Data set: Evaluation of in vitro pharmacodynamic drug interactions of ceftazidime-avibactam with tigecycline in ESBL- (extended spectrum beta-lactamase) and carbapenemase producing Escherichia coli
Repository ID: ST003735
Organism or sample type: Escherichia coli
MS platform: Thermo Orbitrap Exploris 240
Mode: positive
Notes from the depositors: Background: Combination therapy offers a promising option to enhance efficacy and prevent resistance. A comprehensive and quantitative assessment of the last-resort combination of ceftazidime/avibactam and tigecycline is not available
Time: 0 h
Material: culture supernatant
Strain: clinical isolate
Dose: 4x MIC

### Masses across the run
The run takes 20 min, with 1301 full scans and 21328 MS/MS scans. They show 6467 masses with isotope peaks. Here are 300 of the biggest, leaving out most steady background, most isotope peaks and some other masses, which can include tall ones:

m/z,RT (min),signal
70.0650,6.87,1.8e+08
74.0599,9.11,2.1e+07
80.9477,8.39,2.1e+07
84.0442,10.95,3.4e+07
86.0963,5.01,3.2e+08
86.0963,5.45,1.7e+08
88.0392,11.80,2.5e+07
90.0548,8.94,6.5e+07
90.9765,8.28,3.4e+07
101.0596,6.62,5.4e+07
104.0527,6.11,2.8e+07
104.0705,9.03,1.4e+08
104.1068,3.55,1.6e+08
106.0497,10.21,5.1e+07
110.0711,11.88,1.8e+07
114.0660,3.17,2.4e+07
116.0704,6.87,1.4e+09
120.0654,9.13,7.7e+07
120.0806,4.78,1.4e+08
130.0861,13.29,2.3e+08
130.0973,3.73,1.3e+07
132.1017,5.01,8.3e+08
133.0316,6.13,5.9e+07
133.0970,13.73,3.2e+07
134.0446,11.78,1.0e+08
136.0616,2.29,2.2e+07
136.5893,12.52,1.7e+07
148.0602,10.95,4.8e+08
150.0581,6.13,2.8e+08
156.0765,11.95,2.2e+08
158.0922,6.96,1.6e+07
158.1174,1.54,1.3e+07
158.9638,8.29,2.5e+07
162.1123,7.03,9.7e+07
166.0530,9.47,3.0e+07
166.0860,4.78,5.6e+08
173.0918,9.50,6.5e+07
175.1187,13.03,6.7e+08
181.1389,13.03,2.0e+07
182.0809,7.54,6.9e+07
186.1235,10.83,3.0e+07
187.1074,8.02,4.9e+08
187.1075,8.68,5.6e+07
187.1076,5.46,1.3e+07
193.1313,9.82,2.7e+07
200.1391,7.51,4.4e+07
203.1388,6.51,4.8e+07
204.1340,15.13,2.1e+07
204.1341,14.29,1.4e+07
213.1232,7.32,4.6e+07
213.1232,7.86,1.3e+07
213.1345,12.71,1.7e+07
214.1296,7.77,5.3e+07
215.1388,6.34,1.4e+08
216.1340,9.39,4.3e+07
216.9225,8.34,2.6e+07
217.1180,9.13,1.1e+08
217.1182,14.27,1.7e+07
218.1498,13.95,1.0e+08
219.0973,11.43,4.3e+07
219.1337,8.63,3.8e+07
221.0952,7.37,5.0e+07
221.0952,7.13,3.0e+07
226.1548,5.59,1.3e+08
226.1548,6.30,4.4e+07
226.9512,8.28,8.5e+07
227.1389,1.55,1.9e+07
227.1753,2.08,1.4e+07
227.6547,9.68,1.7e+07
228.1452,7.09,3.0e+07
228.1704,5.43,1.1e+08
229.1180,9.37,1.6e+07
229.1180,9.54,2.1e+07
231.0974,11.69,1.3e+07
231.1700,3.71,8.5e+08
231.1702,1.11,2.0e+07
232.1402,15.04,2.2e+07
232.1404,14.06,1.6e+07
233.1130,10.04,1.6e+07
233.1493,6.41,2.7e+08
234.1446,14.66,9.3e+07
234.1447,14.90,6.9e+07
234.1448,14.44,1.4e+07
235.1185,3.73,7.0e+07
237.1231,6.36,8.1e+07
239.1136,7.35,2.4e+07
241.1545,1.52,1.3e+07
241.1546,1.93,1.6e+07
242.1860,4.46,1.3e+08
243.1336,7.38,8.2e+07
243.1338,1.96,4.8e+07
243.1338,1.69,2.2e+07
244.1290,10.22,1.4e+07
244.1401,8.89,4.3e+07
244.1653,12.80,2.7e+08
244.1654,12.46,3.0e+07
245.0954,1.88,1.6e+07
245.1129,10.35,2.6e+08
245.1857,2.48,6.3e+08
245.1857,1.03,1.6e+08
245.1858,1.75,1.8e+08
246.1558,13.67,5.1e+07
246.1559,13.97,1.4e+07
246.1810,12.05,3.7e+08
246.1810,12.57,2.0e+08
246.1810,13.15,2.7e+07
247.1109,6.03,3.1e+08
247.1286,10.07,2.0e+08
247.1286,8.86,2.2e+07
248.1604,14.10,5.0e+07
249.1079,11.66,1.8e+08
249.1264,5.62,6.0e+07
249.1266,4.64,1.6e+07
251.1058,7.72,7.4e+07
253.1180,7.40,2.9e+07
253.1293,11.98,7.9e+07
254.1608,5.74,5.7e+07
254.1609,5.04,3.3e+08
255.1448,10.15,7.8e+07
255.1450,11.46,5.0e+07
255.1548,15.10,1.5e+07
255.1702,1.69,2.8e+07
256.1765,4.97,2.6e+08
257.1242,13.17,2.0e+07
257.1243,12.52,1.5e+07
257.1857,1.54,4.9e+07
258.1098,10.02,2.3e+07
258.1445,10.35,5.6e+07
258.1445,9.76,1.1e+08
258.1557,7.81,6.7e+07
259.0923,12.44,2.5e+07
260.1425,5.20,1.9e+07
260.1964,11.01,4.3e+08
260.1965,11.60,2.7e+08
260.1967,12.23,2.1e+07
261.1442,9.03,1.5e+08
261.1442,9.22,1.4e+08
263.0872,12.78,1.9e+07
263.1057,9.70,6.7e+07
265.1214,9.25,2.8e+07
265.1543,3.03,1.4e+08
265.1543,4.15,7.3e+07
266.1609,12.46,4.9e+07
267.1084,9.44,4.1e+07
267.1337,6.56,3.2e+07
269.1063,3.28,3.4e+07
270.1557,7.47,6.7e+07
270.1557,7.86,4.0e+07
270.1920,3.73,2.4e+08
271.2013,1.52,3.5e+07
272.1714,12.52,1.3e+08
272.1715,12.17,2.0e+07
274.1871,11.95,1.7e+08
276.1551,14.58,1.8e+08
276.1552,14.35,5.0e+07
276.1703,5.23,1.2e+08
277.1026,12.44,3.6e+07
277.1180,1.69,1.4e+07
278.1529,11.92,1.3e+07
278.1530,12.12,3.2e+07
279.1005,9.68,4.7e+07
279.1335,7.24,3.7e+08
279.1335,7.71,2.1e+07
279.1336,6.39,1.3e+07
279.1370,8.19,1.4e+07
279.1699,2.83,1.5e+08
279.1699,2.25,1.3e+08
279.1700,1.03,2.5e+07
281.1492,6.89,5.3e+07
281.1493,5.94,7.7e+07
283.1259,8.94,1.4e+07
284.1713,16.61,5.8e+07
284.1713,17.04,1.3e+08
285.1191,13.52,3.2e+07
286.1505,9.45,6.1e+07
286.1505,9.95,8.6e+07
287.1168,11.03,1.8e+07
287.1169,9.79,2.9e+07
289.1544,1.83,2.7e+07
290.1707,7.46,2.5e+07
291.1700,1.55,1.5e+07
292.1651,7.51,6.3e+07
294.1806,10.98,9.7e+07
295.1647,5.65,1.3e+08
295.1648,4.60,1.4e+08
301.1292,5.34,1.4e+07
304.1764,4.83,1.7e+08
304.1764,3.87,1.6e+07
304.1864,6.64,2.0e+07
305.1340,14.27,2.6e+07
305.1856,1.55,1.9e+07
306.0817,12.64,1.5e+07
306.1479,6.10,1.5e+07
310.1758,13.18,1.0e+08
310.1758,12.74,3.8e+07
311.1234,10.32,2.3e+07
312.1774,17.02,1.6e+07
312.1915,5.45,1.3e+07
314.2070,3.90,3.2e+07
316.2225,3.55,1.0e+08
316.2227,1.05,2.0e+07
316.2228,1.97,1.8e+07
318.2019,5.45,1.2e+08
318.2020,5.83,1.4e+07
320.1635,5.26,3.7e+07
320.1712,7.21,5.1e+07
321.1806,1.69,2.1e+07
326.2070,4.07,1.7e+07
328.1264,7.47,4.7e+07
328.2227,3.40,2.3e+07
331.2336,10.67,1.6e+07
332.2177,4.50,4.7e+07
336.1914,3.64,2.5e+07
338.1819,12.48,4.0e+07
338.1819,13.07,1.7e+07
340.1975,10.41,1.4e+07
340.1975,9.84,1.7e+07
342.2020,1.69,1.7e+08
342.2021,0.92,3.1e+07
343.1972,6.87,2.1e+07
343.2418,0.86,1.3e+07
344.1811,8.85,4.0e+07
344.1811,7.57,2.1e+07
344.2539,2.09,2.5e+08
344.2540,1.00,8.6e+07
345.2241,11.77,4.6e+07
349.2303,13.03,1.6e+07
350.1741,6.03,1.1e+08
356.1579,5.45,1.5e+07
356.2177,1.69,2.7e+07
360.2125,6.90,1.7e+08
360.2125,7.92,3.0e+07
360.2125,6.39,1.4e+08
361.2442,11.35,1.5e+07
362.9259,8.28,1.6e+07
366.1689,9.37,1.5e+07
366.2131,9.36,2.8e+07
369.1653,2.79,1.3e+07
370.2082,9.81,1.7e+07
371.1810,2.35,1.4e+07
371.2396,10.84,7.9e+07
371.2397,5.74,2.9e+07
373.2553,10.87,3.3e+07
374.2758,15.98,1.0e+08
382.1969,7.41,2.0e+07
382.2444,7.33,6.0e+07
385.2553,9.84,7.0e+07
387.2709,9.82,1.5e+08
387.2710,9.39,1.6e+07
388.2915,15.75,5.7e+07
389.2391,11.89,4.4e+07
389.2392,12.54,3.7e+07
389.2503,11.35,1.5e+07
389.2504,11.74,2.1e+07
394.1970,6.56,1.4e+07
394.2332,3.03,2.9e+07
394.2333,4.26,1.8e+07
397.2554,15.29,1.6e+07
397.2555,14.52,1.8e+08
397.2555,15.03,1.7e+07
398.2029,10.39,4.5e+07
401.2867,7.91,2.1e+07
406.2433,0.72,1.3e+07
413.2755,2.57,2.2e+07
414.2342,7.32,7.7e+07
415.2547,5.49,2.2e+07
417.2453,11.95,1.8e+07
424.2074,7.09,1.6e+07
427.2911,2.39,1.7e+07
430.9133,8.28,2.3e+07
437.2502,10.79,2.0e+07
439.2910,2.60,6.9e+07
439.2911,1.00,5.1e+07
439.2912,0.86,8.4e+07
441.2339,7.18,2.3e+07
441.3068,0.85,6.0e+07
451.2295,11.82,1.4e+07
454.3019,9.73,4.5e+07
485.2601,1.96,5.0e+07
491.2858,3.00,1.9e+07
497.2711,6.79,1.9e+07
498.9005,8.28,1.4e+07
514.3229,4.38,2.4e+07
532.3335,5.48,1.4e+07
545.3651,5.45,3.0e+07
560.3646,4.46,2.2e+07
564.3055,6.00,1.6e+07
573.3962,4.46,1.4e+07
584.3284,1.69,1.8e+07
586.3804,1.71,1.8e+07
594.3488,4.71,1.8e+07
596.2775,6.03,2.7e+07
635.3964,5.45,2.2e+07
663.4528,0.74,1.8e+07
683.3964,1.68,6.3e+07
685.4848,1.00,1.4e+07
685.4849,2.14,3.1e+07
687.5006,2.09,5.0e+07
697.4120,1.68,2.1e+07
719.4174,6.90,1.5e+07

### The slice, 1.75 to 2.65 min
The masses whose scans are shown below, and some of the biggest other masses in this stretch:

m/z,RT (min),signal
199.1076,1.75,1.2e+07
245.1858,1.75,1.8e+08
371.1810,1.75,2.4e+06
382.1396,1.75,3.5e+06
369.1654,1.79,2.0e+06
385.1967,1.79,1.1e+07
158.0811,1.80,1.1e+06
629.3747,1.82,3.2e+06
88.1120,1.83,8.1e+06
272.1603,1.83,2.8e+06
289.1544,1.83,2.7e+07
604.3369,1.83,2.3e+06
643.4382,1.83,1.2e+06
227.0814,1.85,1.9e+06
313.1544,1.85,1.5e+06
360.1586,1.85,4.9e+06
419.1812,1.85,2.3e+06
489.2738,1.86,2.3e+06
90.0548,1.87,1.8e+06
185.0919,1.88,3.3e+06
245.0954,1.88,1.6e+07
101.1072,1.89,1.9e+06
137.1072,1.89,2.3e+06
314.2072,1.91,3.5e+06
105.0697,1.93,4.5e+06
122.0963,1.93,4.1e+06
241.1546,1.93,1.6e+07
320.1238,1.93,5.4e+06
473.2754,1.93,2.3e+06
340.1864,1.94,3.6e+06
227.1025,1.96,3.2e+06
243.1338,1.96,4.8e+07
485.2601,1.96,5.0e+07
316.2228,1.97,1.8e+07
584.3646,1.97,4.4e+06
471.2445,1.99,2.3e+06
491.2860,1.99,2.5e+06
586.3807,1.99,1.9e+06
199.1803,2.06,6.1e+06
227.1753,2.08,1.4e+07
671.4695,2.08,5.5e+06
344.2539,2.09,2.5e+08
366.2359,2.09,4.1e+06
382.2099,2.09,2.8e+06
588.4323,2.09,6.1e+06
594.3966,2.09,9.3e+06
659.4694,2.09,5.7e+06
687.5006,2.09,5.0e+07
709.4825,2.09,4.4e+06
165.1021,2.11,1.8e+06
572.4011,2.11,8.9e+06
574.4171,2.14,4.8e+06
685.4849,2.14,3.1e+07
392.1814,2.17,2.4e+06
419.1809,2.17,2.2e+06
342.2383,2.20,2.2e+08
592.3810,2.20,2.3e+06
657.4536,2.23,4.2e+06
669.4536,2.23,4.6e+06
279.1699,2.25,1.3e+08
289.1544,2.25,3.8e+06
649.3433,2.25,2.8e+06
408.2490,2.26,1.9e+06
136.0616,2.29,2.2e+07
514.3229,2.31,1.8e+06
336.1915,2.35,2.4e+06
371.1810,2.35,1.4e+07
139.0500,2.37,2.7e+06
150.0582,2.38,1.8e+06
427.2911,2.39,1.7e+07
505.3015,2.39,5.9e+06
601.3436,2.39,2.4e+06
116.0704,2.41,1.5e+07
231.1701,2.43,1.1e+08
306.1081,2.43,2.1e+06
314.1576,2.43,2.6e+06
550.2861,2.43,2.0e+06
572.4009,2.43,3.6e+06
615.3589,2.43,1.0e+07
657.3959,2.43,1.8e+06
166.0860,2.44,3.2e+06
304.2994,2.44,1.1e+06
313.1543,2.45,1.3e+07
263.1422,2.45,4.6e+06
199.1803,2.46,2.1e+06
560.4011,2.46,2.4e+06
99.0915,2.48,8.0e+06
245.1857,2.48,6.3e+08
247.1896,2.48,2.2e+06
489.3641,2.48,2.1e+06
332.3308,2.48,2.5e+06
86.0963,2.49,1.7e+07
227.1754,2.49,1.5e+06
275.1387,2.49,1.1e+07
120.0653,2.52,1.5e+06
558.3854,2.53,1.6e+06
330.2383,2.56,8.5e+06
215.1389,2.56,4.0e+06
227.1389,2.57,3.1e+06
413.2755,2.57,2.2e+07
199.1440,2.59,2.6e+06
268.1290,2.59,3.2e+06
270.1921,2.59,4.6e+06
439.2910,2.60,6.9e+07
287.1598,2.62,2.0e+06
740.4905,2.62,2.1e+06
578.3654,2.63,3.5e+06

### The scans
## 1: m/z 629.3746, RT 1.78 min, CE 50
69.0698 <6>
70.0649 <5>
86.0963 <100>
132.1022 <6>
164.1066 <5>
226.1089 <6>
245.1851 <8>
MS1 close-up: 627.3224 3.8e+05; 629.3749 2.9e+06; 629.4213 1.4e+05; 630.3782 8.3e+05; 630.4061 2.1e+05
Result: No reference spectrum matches. No formula scored well. By mass alone: 132.1022 C6H14NO2+, 86.0963 C5H12N+, 69.0698 C5H9+.

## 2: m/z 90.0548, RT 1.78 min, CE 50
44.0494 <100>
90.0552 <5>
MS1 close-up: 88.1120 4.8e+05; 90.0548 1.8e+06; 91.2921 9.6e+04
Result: Ion C3H8NO2+, likely [M+H]+ of C3H7NO2; structure open. This scan alone may not settle the call.
Ranked candidates for C3H7NO2 [M+H]+: 31% Alanine, CC(N)C(=O)O; 69% none of these
Peak assignments: m/z 44.0494 C2H6N+; m/z 90.0552 C3H8NO2+ precursor

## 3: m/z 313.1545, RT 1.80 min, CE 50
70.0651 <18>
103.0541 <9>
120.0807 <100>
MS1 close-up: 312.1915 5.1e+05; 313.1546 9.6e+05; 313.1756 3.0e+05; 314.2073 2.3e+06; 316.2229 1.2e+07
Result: Likely Phe-Phe, NC(Cc1ccccc1)C(=O)NC(Cc1ccccc1)C(=O)O or a close isomer (C18H20N2O3, [M+H]+). Likely class: Carboxylic acids and derivatives.
Peak assignments: m/z 70.0651 C4H8N+; m/z 103.0541 C8H7+; m/z 120.0807 C8H10N+

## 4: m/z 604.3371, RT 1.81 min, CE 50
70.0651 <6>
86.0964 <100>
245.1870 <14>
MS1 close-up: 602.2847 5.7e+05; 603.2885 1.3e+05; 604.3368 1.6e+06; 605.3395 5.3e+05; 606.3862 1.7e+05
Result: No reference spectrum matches. No formula scored well. By mass alone: 86.0964 C5H12N+, 70.0651 C4H8N+.

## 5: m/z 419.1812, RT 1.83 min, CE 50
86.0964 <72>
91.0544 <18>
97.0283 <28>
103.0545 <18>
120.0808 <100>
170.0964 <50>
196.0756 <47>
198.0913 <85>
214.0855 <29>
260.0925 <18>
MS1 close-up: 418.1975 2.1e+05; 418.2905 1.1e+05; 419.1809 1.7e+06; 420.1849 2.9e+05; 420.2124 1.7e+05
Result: Best ion formula, uncertain: C21H27N2O7+. The call may need more than this one scan.
Peak assignments: m/z 86.0964 C5H12N+; m/z 91.0544 C7H7+; m/z 97.0283 C5H5O2+; m/z 103.0545 C8H7+; m/z 120.0808 C8H10N+; m/z 170.0964 C12H12N+; m/z 196.0756 C13H10NO+; m/z 198.0913 C13H12NO+; m/z 214.0855 C13H12NO2+; m/z 260.0925 C14H14NO4+

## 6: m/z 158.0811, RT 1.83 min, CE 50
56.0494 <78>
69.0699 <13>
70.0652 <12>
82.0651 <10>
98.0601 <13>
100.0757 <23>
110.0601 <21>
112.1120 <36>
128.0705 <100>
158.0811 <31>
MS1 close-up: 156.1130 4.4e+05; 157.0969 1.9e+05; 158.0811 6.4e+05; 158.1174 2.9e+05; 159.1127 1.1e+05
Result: The ion is C7H12NO3+.
Peak assignments: m/z 56.0494 C3H6N+; m/z 69.0699 C5H9+; m/z 70.0652 C4H8N+; m/z 82.0651 C5H8N+; m/z 98.0601 C5H8NO+; m/z 100.0757 C5H10NO+; m/z 110.0601 C6H8NO+; m/z 128.0705 C6H10NO2+; m/z 158.0811 C7H12NO3+ precursor

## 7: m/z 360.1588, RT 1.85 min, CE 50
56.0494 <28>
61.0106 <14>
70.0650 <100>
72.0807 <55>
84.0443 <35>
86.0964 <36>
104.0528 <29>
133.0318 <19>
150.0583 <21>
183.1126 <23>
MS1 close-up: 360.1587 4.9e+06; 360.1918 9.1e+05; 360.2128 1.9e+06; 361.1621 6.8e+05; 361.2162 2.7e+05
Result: Ion C15H26N3O5S+, likely [M+H]+ of C15H25N3O5S; structure open.
Peak assignments: m/z 56.0494 C3H6N+; m/z 61.0106 C2H5S+; m/z 70.0650 C4H8N+; m/z 72.0807 C4H10N+; m/z 84.0443 C4H6NO+; m/z 86.0964 C5H12N+; m/z 104.0528 C4H10NS+; m/z 133.0318 C5H9O2S+; m/z 150.0583 C5H12NO2S+; m/z 183.1126 C9H15N2O2+

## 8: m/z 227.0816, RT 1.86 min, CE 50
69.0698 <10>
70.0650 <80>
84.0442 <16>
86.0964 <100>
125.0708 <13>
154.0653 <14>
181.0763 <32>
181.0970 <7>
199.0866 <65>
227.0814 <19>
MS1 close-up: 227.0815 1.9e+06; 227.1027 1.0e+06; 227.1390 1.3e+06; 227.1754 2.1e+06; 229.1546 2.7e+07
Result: Ion C13H11N2O2+, likely [M+H]+ of C13H10N2O2; structure open. The spectrum may be mixed.

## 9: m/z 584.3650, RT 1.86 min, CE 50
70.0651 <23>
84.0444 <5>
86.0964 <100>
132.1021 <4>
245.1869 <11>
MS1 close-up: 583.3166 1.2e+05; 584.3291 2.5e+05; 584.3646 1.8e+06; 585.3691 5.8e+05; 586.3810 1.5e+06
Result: Best ion formula, uncertain: C28H50N5O8+.
Peak assignments: m/z 70.0651 C4H8N+; m/z 84.0444 C4H6NO+; m/z 86.0964 C5H12N+; m/z 132.1021 C6H14NO2+

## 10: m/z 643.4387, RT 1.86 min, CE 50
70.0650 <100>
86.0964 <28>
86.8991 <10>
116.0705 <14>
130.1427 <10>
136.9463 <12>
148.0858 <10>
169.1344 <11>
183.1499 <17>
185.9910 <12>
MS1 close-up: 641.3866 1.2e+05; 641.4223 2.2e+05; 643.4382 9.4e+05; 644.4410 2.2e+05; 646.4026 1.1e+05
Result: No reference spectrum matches. No formula scored well. By mass alone: 116.0705 C5H10NO2+, 86.0964 C5H12N+, 70.0650 C4H8N+.

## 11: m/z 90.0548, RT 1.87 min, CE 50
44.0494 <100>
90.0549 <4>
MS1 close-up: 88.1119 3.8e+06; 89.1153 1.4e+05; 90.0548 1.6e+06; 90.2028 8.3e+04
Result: Ion C3H8NO2+, likely [M+H]+ of C3H7NO2; structure open. This scan alone may not settle the call.
Ranked candidates for C3H7NO2 [M+H]+: 31% Alanine, CC(N)C(=O)O; 3% Sarcosine, CNCC(=O)O; 3% beta-Alanine, NCCC(=O)O; 63% none of these
Peak assignments: m/z 44.0494 C2H6N+; m/z 90.0549 C3H8NO2+ precursor

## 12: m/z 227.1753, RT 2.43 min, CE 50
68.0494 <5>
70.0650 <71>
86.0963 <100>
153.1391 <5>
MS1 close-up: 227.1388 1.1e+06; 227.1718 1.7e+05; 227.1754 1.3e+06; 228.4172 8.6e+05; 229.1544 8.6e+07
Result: The ion is C12H23N2O2+. Likely class: Carboxylic acids and derivatives.
Peak assignments: m/z 68.0494 C4H6N+; m/z 70.0650 C4H8N+; m/z 86.0963 C5H12N+; m/z 153.1391 C9H17N2+

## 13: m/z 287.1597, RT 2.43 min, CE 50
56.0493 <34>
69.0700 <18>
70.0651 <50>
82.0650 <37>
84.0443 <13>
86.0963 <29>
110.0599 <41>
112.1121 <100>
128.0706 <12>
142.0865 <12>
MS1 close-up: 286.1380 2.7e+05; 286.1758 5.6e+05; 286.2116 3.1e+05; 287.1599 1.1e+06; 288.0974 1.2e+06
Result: The ion is C13H23N2O5+. Likely class: Carboxylic acids and derivatives.
Peak assignments: m/z 56.0493 C3H6N+; m/z 69.0700 C5H9+; m/z 70.0651 C4H8N+; m/z 82.0650 C5H8N+; m/z 84.0443 C4H6NO+; m/z 86.0963 C5H12N+; m/z 110.0599 C6H8NO+; m/z 112.1121 C7H14N+; m/z 128.0706 C6H10NO2+; m/z 142.0865 C7H12NO2+

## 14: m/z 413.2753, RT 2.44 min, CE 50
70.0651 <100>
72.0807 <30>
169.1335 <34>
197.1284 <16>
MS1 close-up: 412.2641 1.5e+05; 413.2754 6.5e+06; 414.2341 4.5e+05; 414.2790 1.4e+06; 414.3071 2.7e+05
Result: Ion C20H37N4O5+, likely [M+H]+ of C20H36N4O5; structure open. Likely class: Polypeptides.
Ranked candidates for C20H36N4O5 [M+H]+: 20% CC(C)C(NC(=O)C(NC(=O)C(NC(=O)C1CCCN1)C(C)C)C(C)C)C(=O)O (in silico); 80% none of these
Peak assignments: m/z 70.0651 C4H8N+; m/z 72.0807 C4H10N+; m/z 169.1335 C9H17N2O+; m/z 197.1284 C10H17N2O2+

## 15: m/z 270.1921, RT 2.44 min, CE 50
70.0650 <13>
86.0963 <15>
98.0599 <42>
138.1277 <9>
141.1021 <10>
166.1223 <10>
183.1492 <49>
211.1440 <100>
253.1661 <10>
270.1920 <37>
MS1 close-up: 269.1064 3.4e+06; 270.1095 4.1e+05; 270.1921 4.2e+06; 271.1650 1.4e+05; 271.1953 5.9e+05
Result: Ion C12H24N5O2+, likely [M+H]+ of C12H23N5O2; structure open. Likely class: Carboxylic acids and derivatives.
Ranked candidates for C12H23N5O2 [M+H]+: 44% cyclo(L-Leu-Arg), CC(C)CC1NC(=O)C(CCCNC(=N)N)NC1=O; 7% CCC(C)C1NC(=O)C(CCCNC(=N)N)NC1=O (in silico); 49% none of these
Peak assignments: m/z 70.0650 C4H8N+; m/z 86.0963 C5H12N+; m/z 98.0599 C5H8NO+; m/z 138.1277 C9H16N+; m/z 141.1021 C7H13N2O+; m/z 166.1223 C10H16NO+; m/z 183.1492 C10H19N2O+; m/z 211.1440 C11H19N2O2+; m/z 253.1661 C12H21N4O2+; m/z 270.1920 C12H24N5O2+ precursor

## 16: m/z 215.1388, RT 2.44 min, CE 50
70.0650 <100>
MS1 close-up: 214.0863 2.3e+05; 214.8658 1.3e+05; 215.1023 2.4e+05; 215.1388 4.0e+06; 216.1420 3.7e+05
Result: [M+H]+, C10H18N2O3, CC(C)C(NC(=O)C1CCCN1)C(=O)O, H-Pro-Val-OH [level 2]. (Organic acids and derivatives > Carboxylic acids and derivatives).
Peak assignments: m/z 70.0650 C4H8N+ pyrrolinium (proline/pyrrolidine immonium)

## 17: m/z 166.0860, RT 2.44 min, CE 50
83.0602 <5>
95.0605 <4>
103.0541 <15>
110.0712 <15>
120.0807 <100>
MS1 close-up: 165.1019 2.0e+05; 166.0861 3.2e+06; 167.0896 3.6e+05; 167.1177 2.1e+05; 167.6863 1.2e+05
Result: The ion is C9H12NO2+. Likely class: Carboxylic acids and derivatives. Possibly formed in the source.
Peak assignments: m/z 103.0541 C8H7+; m/z 120.0807 C8H10N+

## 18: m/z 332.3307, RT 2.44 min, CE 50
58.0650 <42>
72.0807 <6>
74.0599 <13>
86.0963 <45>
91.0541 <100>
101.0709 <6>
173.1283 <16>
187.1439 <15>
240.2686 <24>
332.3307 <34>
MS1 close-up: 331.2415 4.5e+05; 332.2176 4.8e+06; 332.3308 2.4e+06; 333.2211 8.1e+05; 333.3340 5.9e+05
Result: Ion C23H42N+, likely [M]+ of C23H42N; structure open. Likely class: Benzene and substituted derivatives.
Ranked candidates for C23H42N [M]+: 23% benzyl-dodecyl-diethylazanium, CCCCCCCCCCCC[N+](CC)(CC)Cc1ccccc1; 7% Benzyl-dimethyl-tetradecylammonium, CCCCCCCCCCCCCC[N+](C)(C)Cc1ccccc1; 70% none of these
Peak assignments: m/z 58.0650 C3H8N+; m/z 72.0807 C4H10N+; m/z 86.0963 C5H12N+; m/z 91.0541 C7H7+; m/z 240.2686 C16H34N+; m/z 332.3307 C23H42N+ precursor

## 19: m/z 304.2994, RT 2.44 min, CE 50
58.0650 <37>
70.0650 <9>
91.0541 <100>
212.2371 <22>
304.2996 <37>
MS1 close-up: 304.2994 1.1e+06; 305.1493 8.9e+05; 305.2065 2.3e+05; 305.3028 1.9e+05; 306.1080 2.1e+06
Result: The ion is C21H38N+. Likely class: Benzene and substituted derivatives.
Peak assignments: m/z 58.0650 C3H8N+; m/z 70.0650 C4H8N+; m/z 91.0541 C7H7+; m/z 212.2371 C14H30N+; m/z 304.2996 C21H38N+ precursor

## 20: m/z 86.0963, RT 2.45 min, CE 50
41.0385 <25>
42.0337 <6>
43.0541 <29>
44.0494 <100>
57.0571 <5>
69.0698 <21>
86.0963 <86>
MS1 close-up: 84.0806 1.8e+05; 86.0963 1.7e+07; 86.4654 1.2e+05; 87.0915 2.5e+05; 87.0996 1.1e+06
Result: The ion is C5H12N+. Possibly formed in the source.
Peak assignments: m/z 41.0385 C3H5+; m/z 42.0337 C2H4N+; m/z 43.0541 C3H7+; m/z 44.0494 C2H6N+; m/z 69.0698 C5H9+; m/z 86.0963 C5H12N+ precursor

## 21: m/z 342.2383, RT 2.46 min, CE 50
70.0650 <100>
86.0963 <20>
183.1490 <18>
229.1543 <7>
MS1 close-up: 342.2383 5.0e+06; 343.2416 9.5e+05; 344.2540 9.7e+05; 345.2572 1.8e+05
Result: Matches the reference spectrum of diprotin A. Formula C17H31N3O4, ion [M+H]+, structure OC(=O)C(NC(=O)C1CCCN1C(=O)C(N)C(C)CC)C(C)CC. Regioisomers cannot be ruled out by MS2. Class: Organic acids and derivatives / Carboxylic acids and derivatives.
Peak assignments: m/z 70.0650 C4H8N+; m/z 86.0963 C5H12N+; m/z 183.1490 C10H19N2O+; m/z 229.1543 C11H21N2O3+

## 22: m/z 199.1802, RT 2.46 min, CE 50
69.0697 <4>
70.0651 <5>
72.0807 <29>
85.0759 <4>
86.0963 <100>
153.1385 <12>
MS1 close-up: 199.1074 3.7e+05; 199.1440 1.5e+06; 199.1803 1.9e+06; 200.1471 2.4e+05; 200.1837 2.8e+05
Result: The ion is C11H23N2O+.
Peak assignments: m/z 69.0697 C5H9+; m/z 70.0651 C4H8N+; m/z 72.0807 C4H10N+; m/z 85.0759 C4H9N2+; m/z 86.0963 C5H12N+; m/z 153.1385 C9H17N2+

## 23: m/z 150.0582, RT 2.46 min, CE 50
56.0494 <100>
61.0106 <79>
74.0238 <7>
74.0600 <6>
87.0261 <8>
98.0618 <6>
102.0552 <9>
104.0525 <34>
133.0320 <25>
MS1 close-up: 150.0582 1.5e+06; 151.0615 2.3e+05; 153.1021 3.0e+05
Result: C5H11NO2S, seen as [M+H]+. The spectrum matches Methionine, C(=O)(O)C(N)CCSC (MSI level 2). Belongs to Organic acids and derivatives > Carboxylic acids and derivatives.
Peak assignments: m/z 56.0494 C3H6N+; m/z 61.0106 C2H5S+; m/z 74.0238 C2H4NO2+; m/z 74.0600 C3H8NO+; m/z 87.0261 C4H7S+; m/z 102.0552 C4H8NO2+; m/z 104.0525 C4H10NS+; m/z 133.0320 C5H9O2S+

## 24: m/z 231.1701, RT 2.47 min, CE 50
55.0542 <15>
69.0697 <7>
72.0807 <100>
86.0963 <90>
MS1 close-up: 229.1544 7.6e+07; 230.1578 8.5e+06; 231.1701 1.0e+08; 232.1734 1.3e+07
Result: Level 2: ValylIsoleucine | C11H22N2O3 | [M+H]+ | CCC(C)C(NC(=O)C(N)C(C)C)C(=O)O Regioisomers cannot be ruled out by MS2. Compound class: Organic acids and derivatives > Carboxylic acids and derivatives.
Peak assignments: m/z 55.0542 C4H7+; m/z 72.0807 C4H10N+; m/z 86.0963 C5H12N+

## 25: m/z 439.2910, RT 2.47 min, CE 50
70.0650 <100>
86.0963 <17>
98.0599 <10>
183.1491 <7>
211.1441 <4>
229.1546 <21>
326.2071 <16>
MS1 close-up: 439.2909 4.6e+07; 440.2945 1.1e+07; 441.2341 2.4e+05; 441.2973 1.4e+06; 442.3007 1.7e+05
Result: Ion C22H39N4O5+, likely [M+H]+ of C22H38N4O5; structure open. Likely class: Polypeptides.
Ranked candidates for C22H38N4O5 [M+H]+: 4% CC(C)CC(N)C(=O)N1CCCC1C(=O)N1CCCC1C(=O)NC(CC(C)C)C(=O)O; 4% CCC(C)C(NC(=O)C1CCCN1C(=O)C1CCCN1C(=O)C(N)CC(C)C)C(=O)O (in silico); 3% CCC(C)C(N)C(=O)N1CCCC1C(=O)N1CCCC1C(=O)NC(C(=O)O)C(C)CC (in silico); 3% CCC(C)C(N)C(=O)N1CCCC1C(=O)N1CCCC1C(=O)NC(CC(C)C)C(=O)O (in silico); 86% none of these
Peak assignments: m/z 70.0650 C4H8N+; m/z 86.0963 C5H12N+; m/z 98.0599 C5H8NO+; m/z 183.1491 C10H19N2O+; m/z 211.1441 C11H19N2O2+; m/z 229.1546 C11H21N2O3+; m/z 326.2071 C16H28N3O4+

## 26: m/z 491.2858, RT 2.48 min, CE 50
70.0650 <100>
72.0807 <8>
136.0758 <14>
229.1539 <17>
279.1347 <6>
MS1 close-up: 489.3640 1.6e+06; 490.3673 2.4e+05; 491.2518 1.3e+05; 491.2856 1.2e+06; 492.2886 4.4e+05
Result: Ion C25H39N4O6+, likely [M+H]+ of C25H38N4O6; structure open.
Ranked candidates for C25H38N4O6 [M+H]+: 7% CC(C)CC(NC(=O)C(N)C(C)C)C(=O)N1CCCC1C(=O)NC(Cc1ccc(O)cc1)C(=O)O (in silico); 5% CCC(C)C(NC(=O)C(N)C(C)C)C(=O)N1CCCC1C(=O)NC(Cc1ccc(O)cc1)C(=O)O (in silico); 88% none of these
Peak assignments: m/z 70.0650 C4H8N+; m/z 72.0807 C4H10N+; m/z 136.0758 C8H10NO+; m/z 229.1539 C11H21N2O3+

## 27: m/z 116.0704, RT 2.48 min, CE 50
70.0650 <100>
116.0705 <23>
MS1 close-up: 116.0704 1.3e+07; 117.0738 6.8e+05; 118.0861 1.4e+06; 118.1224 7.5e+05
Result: Ion C5H10NO2+, likely [M+H]+ of C5H9NO2; structure open. Likely class: Carboxylic acids and derivatives. This scan alone may not settle the call.
Ranked candidates for C5H9NO2 [M+H]+: 33% Proline, O=C(O)C1CCCN1; 67% none of these
Peak assignments: m/z 70.0650 C4H8N+; m/z 116.0705 C5H10NO2+ precursor

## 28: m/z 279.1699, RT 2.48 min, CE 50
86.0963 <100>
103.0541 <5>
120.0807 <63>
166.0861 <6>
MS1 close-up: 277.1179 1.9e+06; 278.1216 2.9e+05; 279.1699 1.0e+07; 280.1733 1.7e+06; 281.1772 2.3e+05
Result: Tentatively H-Leu-Phe-OH, CC(C)CC(N)C(=O)NC(Cc1ccccc1)C(=O)O or a related isomer (C15H22N2O3, [M+H]+). Likely class: Carboxylic acids and derivatives.
Peak assignments: m/z 86.0963 C5H12N+; m/z 103.0541 C8H7+; m/z 120.0807 C8H10N+; m/z 166.0861 C9H12NO2+

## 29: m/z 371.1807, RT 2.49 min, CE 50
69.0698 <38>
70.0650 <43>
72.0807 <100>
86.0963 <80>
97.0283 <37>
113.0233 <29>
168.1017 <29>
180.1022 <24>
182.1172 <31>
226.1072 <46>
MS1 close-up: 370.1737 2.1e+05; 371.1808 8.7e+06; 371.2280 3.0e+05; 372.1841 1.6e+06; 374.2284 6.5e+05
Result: Ion C17H27N2O7+, likely [M+H]+ of C17H26N2O7; structure open.
Peak assignments: m/z 69.0698 C5H9+; m/z 70.0650 C4H8N+; m/z 72.0807 C4H10N+; m/z 86.0963 C5H12N+; m/z 97.0283 C5H5O2+; m/z 113.0233 C5H5O3+; m/z 168.1017 C9H14NO2+; m/z 180.1022 C10H14NO2+; m/z 182.1172 C10H16NO2+; m/z 226.1072 C11H16NO4+

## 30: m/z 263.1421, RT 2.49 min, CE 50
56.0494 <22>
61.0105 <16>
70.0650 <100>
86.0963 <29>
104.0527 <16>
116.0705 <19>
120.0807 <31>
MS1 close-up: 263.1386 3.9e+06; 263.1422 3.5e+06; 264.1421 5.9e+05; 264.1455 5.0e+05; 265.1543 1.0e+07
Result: Ion C11H23N2O3S+, likely [M+H]+ of C11H22N2O3S; structure open. Likely class: Carboxylic acids and derivatives.
Ranked candidates for C11H22N2O3S [M+H]+: 42% methionylisoleucine, CCC(C)C(NC(=O)C(N)CCSC)C(=O)O; 58% none of these
Peak assignments: m/z 56.0494 C3H6N+; m/z 61.0105 C2H5S+; m/z 70.0650 C4H8N+; m/z 86.0963 C5H12N+; m/z 104.0527 C4H10NS+; m/z 116.0705 C5H10NO2+; m/z 120.0807 C8H10N+

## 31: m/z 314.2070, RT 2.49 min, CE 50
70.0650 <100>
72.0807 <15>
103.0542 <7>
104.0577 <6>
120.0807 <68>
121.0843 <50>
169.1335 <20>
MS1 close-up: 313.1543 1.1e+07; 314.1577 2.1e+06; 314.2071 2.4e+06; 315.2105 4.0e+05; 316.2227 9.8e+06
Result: Tentatively Pro-Val-Val, CC(C)C(NC(=O)C(NC(=O)C1CCCN1)C(C)C)C(=O)O or a related isomer (C15H27N3O4, [M+H]+).
Peak assignments: m/z 70.0650 C4H8N+; m/z 72.0807 C4H10N+; m/z 103.0542 C8H7+; m/z 120.0807 C8H10N+; m/z 169.1335 C9H17N2O+

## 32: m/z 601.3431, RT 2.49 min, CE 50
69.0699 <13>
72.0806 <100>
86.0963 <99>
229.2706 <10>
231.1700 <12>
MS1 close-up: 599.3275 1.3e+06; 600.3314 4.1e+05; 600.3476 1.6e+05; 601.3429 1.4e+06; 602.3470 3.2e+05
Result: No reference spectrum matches. Candidate ion formulas, none certain: C28H49N4O10+, score 0.47. By mass alone: 86.0963 C5H12N+, 72.0806 C4H10N+, 69.0699 C5H9+.

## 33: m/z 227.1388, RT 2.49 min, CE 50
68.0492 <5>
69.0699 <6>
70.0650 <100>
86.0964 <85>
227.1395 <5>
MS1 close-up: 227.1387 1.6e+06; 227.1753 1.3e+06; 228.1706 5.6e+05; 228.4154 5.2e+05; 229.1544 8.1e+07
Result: Ion C11H19N2O3+, likely [M+H]+ of C11H18N2O3; structure open. Likely class: Carboxylic acids and derivatives.
Ranked candidates for C11H18N2O3 [M+H]+: 8% CCC(C)C1NC(=O)C2C(O)CCN2C1=O; 5% CCC(C)C1NC(=O)C2CCC(O)N2C1=O; 4% cyclo(2-Hydroxy-Pro-Leu), CC(C)CC1NC(=O)C2(O)CCCN2C1=O; 4% Staphyloamide A, CCC(C)C1NC(=O)C2(O)CCCN2C1=O; 3% CC(C)CC1NC(=O)C2C(O)CCN2C1=O; 76% none of these
Peak assignments: m/z 68.0492 C4H6N+; m/z 69.0699 C5H9+; m/z 70.0650 C4H8N+; m/z 86.0964 C5H12N+; m/z 227.1395 C11H19N2O3+ precursor

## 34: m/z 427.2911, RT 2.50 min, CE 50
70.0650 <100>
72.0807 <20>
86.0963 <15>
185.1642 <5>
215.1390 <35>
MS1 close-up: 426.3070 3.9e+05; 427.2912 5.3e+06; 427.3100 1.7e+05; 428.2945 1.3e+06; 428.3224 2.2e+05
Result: Ion C21H39N4O5+, likely [M+H]+ of C21H38N4O5; structure open. Likely class: Polypeptides.
Ranked candidates for C21H38N4O5 [M+H]+: 15% CC(C)CC(NC(=O)C(N)C(C)C)C(=O)N1CCCC1C(=O)NC(C(=O)O)C(C)C; 7% CCC(C)C(NC(=O)C(N)C(C)C)C(=O)N1CCCC1C(=O)NC(C(=O)O)C(C)C (in silico); 78% none of these
Peak assignments: m/z 70.0650 C4H8N+; m/z 72.0807 C4H10N+; m/z 86.0963 C5H12N+; m/z 185.1642 C10H21N2O+; m/z 215.1390 C10H19N2O3+

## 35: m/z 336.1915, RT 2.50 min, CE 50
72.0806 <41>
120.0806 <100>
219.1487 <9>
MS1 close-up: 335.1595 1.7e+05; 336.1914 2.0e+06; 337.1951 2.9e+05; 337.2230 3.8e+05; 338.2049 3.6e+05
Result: Ion C17H26N3O4+, likely [M+H]+ of C17H25N3O4; structure open.
Peak assignments: m/z 72.0806 C4H10N+; m/z 120.0806 C8H10N+; m/z 219.1487 C13H19N2O+

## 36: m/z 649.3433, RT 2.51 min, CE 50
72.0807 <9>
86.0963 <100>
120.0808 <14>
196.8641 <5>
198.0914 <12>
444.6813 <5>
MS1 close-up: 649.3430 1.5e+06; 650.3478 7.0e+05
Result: Best ion formula, uncertain: C32H49N4O10+. This ion alone may not settle the call.
Peak assignments: m/z 72.0807 C4H10N+; m/z 86.0963 C5H12N+; m/z 120.0808 C8H10N+; m/z 198.0914 C13H12NO+

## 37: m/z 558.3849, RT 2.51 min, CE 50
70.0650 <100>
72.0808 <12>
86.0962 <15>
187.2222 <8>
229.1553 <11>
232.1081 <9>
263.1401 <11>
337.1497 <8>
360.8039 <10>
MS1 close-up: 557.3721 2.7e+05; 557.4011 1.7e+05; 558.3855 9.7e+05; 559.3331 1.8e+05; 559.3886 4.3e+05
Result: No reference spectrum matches. No formula scored well. By mass alone: 86.0962 C5H12N+, 72.0808 C4H10N+, 70.0650 C4H8N+.

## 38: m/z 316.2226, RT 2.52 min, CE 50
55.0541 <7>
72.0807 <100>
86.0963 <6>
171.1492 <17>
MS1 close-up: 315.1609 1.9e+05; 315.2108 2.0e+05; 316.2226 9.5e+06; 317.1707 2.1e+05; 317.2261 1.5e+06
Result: Likely CC(C)C(N)C(=O)NC(C(=O)NC(C(=O)O)C(C)C)C(C)C or a close isomer (C15H29N3O4, [M+H]+). Likely class: Polypeptides.
Peak assignments: m/z 55.0541 C4H7+; m/z 72.0807 C4H10N+; m/z 86.0963 C5H12N+; m/z 171.1492 C9H19N2O+

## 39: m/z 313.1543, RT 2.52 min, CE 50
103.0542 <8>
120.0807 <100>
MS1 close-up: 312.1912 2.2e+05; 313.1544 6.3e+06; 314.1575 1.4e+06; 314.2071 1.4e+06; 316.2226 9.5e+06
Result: Likely Phe-Phe, NC(Cc1ccccc1)C(=O)NC(Cc1ccccc1)C(=O)O or a close isomer (C18H20N2O3, [M+H]+). Likely class: Carboxylic acids and derivatives.
Peak assignments: m/z 103.0542 C8H7+; m/z 120.0807 C8H10N+

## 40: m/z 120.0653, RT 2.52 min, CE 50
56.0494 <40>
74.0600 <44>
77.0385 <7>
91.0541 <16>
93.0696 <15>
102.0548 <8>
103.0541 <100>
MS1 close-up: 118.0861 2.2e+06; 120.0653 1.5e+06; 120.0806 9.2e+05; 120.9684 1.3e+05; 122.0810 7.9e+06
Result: The ion is C4H10NO3+.

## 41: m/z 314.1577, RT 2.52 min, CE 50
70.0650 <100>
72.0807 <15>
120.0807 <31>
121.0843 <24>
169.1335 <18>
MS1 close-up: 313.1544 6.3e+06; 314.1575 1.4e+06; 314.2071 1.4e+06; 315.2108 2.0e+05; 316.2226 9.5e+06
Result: Tentatively Phe-Phe, NC(Cc1ccccc1)C(=O)NC(Cc1ccccc1)C(=O)O or a related isomer (C18H20N2O3, [M+H]+). What was isolated is the M+1 isotope of that ion. The spectrum may be mixed.

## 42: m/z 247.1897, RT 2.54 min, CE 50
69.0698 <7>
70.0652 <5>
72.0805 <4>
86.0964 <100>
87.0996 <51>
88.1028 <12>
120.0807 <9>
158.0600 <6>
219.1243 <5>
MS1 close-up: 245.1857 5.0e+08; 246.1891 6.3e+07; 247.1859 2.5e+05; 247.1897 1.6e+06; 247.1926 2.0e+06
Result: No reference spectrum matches. No formula scored well. By mass alone: 120.0807 C8H10N+, 86.0964 C5H12N+, 70.0652 C4H8N+, 69.0698 C5H9+. The spectrum may be mixed.

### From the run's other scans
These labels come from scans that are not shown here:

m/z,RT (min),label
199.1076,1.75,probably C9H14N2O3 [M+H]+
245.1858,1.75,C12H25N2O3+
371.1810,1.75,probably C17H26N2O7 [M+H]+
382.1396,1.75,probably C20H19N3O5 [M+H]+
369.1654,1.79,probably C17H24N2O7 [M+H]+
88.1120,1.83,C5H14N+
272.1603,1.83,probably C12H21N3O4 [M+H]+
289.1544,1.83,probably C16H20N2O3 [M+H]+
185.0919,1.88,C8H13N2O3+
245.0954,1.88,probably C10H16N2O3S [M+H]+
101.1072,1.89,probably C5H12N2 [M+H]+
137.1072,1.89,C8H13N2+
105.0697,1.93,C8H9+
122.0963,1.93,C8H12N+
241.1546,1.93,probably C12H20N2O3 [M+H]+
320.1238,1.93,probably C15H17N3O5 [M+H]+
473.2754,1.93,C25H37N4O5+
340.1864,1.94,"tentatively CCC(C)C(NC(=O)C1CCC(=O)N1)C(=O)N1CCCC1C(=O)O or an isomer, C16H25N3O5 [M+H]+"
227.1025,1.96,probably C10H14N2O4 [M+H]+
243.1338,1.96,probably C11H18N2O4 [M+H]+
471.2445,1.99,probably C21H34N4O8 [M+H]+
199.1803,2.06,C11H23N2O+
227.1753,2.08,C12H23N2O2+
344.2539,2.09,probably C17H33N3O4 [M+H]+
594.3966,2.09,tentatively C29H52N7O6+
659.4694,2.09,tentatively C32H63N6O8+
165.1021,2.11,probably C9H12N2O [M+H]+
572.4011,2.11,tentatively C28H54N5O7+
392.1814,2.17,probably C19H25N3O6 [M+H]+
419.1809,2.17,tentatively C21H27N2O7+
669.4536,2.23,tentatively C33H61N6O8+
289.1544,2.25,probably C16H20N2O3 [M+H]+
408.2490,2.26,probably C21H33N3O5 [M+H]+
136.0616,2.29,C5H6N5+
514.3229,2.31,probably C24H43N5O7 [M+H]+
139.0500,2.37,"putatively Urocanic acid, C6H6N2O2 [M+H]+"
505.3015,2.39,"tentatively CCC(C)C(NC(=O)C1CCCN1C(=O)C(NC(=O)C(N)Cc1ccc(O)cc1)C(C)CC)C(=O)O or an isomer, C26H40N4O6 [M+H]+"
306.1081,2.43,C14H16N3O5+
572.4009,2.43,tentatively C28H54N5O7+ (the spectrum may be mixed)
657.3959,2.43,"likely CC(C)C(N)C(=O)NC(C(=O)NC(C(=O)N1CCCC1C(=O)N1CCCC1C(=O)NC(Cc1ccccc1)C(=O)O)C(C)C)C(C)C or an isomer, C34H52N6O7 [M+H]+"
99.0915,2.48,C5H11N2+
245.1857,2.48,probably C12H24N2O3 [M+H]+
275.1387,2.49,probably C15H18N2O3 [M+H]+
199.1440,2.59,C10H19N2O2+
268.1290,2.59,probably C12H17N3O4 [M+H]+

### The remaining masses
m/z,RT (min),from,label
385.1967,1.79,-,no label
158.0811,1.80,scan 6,C7H12NO3+
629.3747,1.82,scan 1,no label
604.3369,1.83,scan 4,no label
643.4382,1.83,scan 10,no label
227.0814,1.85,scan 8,probably C13H10N2O2 [M+H]+ (the spectrum may be mixed)
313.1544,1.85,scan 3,"likely Phe-Phe or an isomer, C18H20N2O3 [M+H]+"
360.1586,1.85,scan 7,probably C15H25N3O5S [M+H]+
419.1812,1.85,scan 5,tentatively C21H27N2O7+
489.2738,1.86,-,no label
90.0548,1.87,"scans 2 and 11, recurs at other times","probably C3H7NO2 [M+H]+ (perhaps background, or a peak's tail)"
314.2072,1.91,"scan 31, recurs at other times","tentatively Pro-Val-Val or an isomer, C15H27N3O4 [M+H]+ (perhaps background, or a peak's tail)"
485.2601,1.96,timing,probably [2M+H]+ of the molecule that gives 243.1338 (C11H18N2O4)
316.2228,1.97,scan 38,"likely CC(C)C(N)C(=O)NC(C(=O)NC(C(=O)O)C(C)C)C(C)C or an isomer, C15H29N3O4 [M+H]+"
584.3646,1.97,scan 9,tentatively C28H50N5O8+
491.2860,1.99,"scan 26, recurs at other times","probably C25H38N4O6 [M+H]+ (perhaps background, or a peak's tail)"
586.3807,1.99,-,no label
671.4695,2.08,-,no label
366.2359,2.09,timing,probably [M+Na]+ of the molecule that gives 344.2539 (C17H33N3O4)
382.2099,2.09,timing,probably [M+K]+ of the molecule that gives 344.2539 (C17H33N3O4)
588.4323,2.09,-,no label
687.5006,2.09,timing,probably [2M+H]+ of the molecule that gives 344.2539 (C17H33N3O4)
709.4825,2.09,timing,probably [2M+Na]+ of the molecule that gives 344.2539 (C17H33N3O4)
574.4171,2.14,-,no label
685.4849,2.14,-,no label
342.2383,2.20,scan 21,"putatively diprotin A or an isomer, C17H31N3O4 [M+H]+"
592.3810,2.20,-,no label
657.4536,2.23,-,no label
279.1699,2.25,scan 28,"tentatively H-Leu-Phe-OH or an isomer, C15H22N2O3 [M+H]+"
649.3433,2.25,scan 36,tentatively C32H49N4O10+
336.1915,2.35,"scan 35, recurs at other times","probably C17H25N3O4 [M+H]+ (perhaps background, or a peak's tail)"
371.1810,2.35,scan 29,probably C17H26N2O7 [M+H]+
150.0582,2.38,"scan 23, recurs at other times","putatively Methionine, C5H11NO2S [M+H]+ (perhaps background, or a peak's tail)"
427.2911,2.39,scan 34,probably C21H38N4O5 [M+H]+
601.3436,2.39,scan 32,no label
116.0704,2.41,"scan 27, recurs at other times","probably C5H9NO2 [M+H]+ (perhaps background, or a peak's tail)"
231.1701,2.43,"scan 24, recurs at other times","putatively ValylIsoleucine or an isomer, C11H22N2O3 [M+H]+ (perhaps background, or a peak's tail)"
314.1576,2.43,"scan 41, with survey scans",probably an isotope peak of 313.1543
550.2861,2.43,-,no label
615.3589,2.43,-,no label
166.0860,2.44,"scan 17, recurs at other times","C9H12NO2+ (perhaps background, or a peak's tail)"
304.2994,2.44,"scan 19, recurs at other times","C21H38N+ (perhaps background, or a peak's tail)"
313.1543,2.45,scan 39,"likely Phe-Phe or an isomer, C18H20N2O3 [M+H]+"
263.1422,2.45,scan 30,probably C11H22N2O3S [M+H]+
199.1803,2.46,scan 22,C11H23N2O+
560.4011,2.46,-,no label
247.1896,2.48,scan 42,no label
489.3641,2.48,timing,probably [2M+H]+ of the molecule that gives 245.1857 (C12H24N2O3)
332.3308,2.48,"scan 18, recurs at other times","probably C23H42N [M]+ (perhaps background, or a peak's tail)"
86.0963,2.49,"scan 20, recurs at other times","C5H12N+ (perhaps background, or a peak's tail)"
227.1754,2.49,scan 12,C12H23N2O2+
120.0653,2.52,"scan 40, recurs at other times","probably C4H10NO3+ (perhaps background, or a peak's tail)"
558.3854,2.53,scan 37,no label
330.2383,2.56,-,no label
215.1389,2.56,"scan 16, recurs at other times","putatively H-Pro-Val-OH, C10H18N2O3 [M+H]+ (perhaps background, or a peak's tail)"
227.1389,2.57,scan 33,probably C11H18N2O3 [M+H]+
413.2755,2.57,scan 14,probably C20H36N4O5 [M+H]+
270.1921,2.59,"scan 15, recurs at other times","probably C12H23N5O2 [M+H]+ (perhaps background, or a peak's tail)"
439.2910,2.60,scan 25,probably C22H38N4O5 [M+H]+
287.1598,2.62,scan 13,C13H23N2O5+
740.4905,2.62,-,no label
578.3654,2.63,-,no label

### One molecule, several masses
- At 1.96 min, 2 masses probably come from one molecule, C11H18N2O4: 243.1338 [M+H]+ and 485.2601 [2M+H]+.
- At 2.09 min, 5 masses probably come from one molecule, C17H33N3O4: 344.2539 [M+H]+, 366.2359 [M+Na]+, 382.2099 [M+K]+, 687.5006 [2M+H]+ and 709.4825 [2M+Na]+.
- At 2.48 min, 2 masses probably come from one molecule, C12H24N2O3: 245.1857 [M+H]+ and 489.3641 [2M+H]+.